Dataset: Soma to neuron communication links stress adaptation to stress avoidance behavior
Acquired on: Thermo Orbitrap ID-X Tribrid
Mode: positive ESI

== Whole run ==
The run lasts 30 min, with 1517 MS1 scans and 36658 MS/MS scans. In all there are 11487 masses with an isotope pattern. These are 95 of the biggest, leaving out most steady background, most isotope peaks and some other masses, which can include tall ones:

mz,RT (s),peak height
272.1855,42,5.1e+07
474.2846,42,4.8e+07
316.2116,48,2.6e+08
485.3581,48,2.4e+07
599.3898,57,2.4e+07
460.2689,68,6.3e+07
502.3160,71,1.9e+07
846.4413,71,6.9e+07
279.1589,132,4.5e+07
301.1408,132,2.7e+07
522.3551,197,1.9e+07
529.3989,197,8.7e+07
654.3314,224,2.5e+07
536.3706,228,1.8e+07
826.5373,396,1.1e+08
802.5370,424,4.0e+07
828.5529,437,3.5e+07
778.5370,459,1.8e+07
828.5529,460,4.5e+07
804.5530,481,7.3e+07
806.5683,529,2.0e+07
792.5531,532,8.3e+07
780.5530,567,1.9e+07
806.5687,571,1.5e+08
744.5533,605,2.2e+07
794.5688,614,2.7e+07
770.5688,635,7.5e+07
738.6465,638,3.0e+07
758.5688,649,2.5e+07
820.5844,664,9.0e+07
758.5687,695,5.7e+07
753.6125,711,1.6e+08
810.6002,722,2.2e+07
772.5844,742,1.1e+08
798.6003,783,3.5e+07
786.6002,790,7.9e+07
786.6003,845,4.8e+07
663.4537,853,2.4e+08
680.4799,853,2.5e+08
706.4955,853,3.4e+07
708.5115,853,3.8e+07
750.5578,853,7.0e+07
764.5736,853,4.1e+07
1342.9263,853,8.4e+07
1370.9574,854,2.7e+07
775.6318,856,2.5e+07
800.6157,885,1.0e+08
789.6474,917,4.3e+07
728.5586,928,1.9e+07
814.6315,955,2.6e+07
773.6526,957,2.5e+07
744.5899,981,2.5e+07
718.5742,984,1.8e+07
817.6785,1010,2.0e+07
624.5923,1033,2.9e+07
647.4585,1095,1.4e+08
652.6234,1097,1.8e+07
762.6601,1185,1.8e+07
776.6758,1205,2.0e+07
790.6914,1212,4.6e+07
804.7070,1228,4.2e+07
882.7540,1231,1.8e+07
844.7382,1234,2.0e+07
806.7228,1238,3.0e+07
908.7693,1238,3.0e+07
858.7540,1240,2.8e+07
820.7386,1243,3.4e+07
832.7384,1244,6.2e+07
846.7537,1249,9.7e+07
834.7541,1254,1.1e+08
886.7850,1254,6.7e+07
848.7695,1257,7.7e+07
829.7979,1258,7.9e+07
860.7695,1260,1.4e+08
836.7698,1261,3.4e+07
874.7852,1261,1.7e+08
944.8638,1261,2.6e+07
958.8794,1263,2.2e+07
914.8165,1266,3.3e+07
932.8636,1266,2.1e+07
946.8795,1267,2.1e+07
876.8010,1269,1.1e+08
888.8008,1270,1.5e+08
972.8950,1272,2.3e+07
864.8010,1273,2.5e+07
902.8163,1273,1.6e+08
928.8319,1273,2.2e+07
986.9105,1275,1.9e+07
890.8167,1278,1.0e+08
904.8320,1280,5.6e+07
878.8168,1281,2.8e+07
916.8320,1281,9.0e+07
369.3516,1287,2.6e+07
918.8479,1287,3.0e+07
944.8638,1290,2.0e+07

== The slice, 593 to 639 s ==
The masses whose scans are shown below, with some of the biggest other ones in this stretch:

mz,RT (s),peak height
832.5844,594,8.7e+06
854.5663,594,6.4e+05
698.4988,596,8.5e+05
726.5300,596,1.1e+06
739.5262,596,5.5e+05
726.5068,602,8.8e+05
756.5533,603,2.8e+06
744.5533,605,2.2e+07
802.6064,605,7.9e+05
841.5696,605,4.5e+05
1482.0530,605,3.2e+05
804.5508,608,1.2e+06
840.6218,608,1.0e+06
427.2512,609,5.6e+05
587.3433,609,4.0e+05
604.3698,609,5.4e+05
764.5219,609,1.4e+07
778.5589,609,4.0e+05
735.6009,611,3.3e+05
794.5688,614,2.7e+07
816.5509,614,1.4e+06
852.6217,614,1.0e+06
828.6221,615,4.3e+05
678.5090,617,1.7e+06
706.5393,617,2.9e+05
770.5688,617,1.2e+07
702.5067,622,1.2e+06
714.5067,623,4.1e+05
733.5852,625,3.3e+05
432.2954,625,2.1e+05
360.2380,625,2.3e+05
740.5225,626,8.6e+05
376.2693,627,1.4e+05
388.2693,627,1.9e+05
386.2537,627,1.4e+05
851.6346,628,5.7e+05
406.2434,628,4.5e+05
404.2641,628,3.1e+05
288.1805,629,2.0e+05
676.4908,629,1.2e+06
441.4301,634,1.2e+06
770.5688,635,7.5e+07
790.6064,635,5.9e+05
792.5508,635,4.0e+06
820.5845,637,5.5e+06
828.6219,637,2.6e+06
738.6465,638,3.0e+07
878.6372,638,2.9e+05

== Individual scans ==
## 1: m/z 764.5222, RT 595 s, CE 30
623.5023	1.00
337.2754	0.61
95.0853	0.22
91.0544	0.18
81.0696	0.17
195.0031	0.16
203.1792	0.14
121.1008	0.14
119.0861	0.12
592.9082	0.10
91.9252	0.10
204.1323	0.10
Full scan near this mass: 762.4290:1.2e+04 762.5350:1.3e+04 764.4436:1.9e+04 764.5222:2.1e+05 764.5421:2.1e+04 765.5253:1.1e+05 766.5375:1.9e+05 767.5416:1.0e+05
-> Fragments are those of a phosphatidylethanolamine. Mass fits PE 38:6, C43H74NO8P, as [M+H]+.
Peaks:
81.0696 C6H9+
91.0544 C7H7+
95.0853 C7H11+
119.0861 C9H11+
121.1008 C9H13+
203.1792 C15H23+
337.2754 C24H35N+•
623.5023 C41H67O4+

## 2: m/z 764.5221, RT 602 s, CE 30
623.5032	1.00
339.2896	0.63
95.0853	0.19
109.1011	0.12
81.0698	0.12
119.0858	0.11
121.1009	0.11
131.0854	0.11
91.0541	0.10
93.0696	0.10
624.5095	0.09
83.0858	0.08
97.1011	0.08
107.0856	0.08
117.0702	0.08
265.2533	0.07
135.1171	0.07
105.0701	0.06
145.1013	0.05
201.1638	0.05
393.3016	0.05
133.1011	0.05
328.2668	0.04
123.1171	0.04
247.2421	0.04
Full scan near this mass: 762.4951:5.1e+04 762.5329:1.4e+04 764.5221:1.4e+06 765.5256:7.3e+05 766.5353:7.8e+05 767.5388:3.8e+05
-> [M+H]+ of PE 38:6, C43H74NO8P (rule-based lipid annotation).
Peaks:
81.0698 C6H9+
83.0858 C6H11+
91.0541 C7H7+
93.0696 C7H9+
95.0853 C7H11+
97.1011 C7H13+
105.0701 C8H9+
107.0856 C8H11+
109.1011 C8H13+
117.0702 C9H9+
119.0858 C9H11+
121.1009 C9H13+
123.1171 C9H15+
131.0854 C10H11+
133.1011 C10H13+
135.1171 C10H15+
145.1013 C11H13+
201.1638 C15H21+
247.2421 C18H31+
339.2896 C21H39O3+
623.5032 C41H67O4+

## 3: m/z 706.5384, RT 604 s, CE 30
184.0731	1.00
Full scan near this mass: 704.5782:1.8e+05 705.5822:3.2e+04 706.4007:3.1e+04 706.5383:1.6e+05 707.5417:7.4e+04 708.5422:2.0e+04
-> Lipid PC 30:0 (C38H76NO8P, [M+H]+); chains and positions are not fixed.
Peaks:
184.0731 C5H15NO4P+

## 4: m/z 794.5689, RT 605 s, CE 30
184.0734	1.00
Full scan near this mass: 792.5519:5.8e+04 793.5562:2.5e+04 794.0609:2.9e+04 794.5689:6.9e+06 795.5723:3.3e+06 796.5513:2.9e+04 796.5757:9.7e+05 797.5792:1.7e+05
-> Likely formula C45H80NO8P ([M+H]+, ion C45H81NO8P+).
Peaks:
184.0734 C5H15NO4P+

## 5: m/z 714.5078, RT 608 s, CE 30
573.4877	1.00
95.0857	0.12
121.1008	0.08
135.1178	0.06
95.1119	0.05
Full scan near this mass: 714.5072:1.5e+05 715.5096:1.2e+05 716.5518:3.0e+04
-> Level 3: PE 34:3 | C39H72NO8P | [M+H]+.
Peaks:
95.0857 C7H11+
121.1008 C9H13+
573.4877 C37H65O4+

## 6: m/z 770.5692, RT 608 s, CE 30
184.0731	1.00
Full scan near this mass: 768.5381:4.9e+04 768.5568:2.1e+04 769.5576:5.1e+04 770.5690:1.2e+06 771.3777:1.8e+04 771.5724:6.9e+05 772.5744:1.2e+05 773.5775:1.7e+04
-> Likely formula C43H80NO8P ([M+H]+, ion C43H81NO8P+). Likely class: Glycerophospholipids.
Peaks:
184.0731 C5H15NO4P+

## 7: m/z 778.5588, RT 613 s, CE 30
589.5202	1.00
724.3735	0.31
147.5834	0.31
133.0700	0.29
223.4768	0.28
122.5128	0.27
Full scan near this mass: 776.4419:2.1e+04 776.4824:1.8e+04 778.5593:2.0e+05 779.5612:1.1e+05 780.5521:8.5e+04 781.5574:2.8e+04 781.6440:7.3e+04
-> Ion formula probably C41H81NO10P+.

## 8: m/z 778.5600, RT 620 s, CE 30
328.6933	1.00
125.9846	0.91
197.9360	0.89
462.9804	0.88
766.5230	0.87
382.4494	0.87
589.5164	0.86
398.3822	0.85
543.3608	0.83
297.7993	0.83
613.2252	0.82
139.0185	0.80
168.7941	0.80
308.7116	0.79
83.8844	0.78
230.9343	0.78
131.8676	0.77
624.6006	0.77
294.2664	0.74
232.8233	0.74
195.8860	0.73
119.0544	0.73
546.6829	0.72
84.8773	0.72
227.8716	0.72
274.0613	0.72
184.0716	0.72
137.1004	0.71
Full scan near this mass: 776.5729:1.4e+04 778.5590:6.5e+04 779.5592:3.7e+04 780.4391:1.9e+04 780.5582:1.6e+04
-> The ion is best explained as C41H81NO10P+.
Peaks:
274.0613 C14H13NO3P+
589.5164 C38H69O4+

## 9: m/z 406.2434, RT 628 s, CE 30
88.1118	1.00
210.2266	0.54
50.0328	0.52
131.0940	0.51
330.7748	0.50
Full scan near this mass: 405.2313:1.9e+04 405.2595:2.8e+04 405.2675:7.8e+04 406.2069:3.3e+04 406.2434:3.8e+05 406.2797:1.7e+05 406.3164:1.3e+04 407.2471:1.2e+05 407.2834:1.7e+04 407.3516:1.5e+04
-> Ion formula probably C19H36NO8+. A better scan would help confirm this. Some main peaks are unassigned, so the spectrum may be mixed.

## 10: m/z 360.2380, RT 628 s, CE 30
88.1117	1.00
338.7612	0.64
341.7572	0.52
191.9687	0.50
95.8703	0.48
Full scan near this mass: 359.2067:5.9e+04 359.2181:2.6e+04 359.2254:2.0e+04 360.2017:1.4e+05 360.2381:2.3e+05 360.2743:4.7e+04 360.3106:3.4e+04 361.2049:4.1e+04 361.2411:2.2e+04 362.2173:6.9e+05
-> Ion formula probably C18H34NO6+. A better scan would help confirm this. Some main peaks are unassigned, so the spectrum may be mixed.

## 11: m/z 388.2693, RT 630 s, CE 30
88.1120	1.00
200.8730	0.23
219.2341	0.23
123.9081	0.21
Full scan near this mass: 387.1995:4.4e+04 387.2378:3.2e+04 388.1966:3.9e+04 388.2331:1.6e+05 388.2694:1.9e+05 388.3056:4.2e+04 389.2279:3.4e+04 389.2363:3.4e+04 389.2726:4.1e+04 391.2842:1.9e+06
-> Ion formula probably C20H38NO6+. Another ion of the same compound would help confirm this. The spectrum may be mixed.
Peaks:
88.1120 C5H14N+

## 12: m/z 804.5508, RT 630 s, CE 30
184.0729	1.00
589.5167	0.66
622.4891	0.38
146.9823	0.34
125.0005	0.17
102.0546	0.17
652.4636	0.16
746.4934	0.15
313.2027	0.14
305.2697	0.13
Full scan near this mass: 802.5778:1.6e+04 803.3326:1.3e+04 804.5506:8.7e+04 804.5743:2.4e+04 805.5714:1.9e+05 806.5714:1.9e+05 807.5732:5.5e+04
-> Ion formula probably C46H79NO8P+. A better scan would help confirm this.
Peaks:
102.0546 C4H8NO2+
125.0005 C2H6O4P+
184.0729 C5H15NO4P+
313.2027 C20H27NO2+•
589.5167 C38H69O4+

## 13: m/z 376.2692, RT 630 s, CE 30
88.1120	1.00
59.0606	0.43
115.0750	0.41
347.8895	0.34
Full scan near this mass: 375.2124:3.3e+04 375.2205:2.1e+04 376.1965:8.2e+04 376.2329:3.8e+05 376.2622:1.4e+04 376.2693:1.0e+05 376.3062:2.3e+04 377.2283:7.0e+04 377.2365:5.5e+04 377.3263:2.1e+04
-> Composition C19H38NO6+; not identified further. A better scan would help confirm this. The spectrum may be mixed.
Peaks:
88.1120 C5H14N+
115.0750 C6H11O2+

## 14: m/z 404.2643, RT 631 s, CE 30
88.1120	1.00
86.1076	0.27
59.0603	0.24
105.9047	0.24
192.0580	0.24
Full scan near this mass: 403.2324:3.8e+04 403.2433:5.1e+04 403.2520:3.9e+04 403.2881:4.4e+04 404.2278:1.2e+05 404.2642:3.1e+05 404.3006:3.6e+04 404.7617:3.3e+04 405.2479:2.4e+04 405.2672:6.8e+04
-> Low-mass fragments fit 88.1120 C5H14N+, 59.0603 C2H7N2+.

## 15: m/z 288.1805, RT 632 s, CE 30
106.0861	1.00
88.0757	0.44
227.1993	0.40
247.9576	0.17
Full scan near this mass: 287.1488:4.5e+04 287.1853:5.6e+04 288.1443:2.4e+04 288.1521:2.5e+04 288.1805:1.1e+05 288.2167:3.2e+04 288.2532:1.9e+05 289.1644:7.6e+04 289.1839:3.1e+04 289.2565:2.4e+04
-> Composition C14H26NO5+; not identified further. A better scan would help confirm this. The spectrum may be mixed.
Peaks:
88.0757 C4H10NO+
106.0861 C4H12NO2+

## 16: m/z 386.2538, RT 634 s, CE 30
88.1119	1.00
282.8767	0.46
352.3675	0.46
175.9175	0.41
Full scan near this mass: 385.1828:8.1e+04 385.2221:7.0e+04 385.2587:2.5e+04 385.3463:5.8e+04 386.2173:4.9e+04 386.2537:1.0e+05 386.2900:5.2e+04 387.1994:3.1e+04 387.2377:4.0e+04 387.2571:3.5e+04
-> Ion formula probably C20H36NO6+. A better scan would help confirm this. Some main peaks are unassigned, so the spectrum may be mixed. The spectrum may be mixed.

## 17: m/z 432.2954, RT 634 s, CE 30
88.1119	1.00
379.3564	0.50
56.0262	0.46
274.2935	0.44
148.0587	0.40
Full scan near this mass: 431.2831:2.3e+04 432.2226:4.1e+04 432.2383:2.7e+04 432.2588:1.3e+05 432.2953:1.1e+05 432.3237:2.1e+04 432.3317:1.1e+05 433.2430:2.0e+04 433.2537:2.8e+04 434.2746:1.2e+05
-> Ion formula probably C22H42NO7+. A better scan would help confirm this. The spectrum may be mixed.
Peaks:
88.1119 C5H14N+

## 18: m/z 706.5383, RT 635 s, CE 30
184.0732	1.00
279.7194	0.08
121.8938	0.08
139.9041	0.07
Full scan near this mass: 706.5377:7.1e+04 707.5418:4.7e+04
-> Probably PC 30:0, C38H76NO8P, as [M+H]+.
Peaks:
184.0732 C5H15NO4P+

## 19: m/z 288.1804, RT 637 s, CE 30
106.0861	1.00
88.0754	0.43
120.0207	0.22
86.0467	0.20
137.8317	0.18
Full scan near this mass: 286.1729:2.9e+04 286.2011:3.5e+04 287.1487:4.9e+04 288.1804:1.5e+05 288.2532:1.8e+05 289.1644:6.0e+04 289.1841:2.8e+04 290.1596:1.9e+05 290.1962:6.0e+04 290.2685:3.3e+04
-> Composition C14H26NO5+; not identified further. A better scan would help confirm this. The spectrum may be mixed.
Peaks:
88.0754 C4H10NO+
106.0861 C4H12NO2+
120.0207 C7H4O2+•

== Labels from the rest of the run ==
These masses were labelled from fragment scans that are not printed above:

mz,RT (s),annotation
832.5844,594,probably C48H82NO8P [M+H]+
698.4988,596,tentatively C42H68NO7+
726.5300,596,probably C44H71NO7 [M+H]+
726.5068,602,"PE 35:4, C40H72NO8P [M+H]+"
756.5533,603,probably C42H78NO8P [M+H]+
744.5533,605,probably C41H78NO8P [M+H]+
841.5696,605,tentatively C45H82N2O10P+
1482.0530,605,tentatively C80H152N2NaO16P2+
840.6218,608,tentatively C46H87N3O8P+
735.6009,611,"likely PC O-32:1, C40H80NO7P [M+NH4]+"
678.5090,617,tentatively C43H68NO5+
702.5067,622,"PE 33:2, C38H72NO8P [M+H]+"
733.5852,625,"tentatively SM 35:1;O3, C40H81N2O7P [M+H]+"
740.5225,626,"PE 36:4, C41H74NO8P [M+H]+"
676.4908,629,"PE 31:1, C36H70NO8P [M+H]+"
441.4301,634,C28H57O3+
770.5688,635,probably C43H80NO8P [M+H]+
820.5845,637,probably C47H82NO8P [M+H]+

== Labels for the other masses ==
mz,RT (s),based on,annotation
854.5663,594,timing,probably [M+Na]+ of the molecule that gives 832.5844 (C48H82NO8P)
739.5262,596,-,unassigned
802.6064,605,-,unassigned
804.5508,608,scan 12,tentatively C46H79NO8P+
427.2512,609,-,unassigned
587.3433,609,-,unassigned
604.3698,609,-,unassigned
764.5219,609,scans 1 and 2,"PE 38:6, C43H74NO8P [M+H]+"
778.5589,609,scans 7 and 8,tentatively C41H81NO10P+
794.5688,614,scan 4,probably C45H80NO8P [M+H]+
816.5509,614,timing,probably [M+Na]+ of the molecule that gives 794.5688 (C45H80NO8P)
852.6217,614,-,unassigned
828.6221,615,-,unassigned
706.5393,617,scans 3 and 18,"PC 30:0, C38H76NO8P [M+H]+"
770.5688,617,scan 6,probably C43H80NO8P [M+H]+
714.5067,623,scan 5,"PE 34:3, C39H72NO8P [M+H]+"
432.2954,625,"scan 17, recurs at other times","tentatively C22H42NO7+ (the spectrum may be mixed) (perhaps background, or a peak's tail)"
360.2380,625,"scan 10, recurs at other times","tentatively C18H34NO6+ (the spectrum may be mixed) (perhaps background, or a peak's tail)"
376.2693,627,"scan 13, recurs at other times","probably C19H38NO6+ (the spectrum may be mixed) (perhaps background, or a peak's tail)"
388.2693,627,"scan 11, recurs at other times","tentatively C20H38NO6+ (the spectrum may be mixed) (perhaps background, or a peak's tail)"
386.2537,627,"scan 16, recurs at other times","tentatively C20H36NO6+ (the spectrum may be mixed) (perhaps background, or a peak's tail)"
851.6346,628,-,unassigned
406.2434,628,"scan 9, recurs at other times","tentatively C19H36NO8+ (the spectrum may be mixed) (perhaps background, or a peak's tail)"
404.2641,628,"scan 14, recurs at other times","unassigned (perhaps background, or a peak's tail)"
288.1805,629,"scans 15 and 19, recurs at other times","probably C14H26NO5+ (the spectrum may be mixed) (perhaps background, or a peak's tail)"
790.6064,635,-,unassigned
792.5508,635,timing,probably [M+Na]+ of the molecule that gives 770.5688 (C43H80NO8P)
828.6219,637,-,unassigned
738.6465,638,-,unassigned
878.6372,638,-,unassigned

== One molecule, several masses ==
- At 594 s, 2 masses probably come from one molecule, C48H82NO8P: 832.5844 [M+H]+ and 854.5663 [M+Na]+.
- At 614 s, 2 masses probably come from one molecule, C45H80NO8P: 794.5688 [M+H]+ and 816.5509 [M+Na]+.
- At 635 s, 2 masses probably come from one molecule, C43H80NO8P: 770.5688 [M+H]+ and 792.5508 [M+Na]+.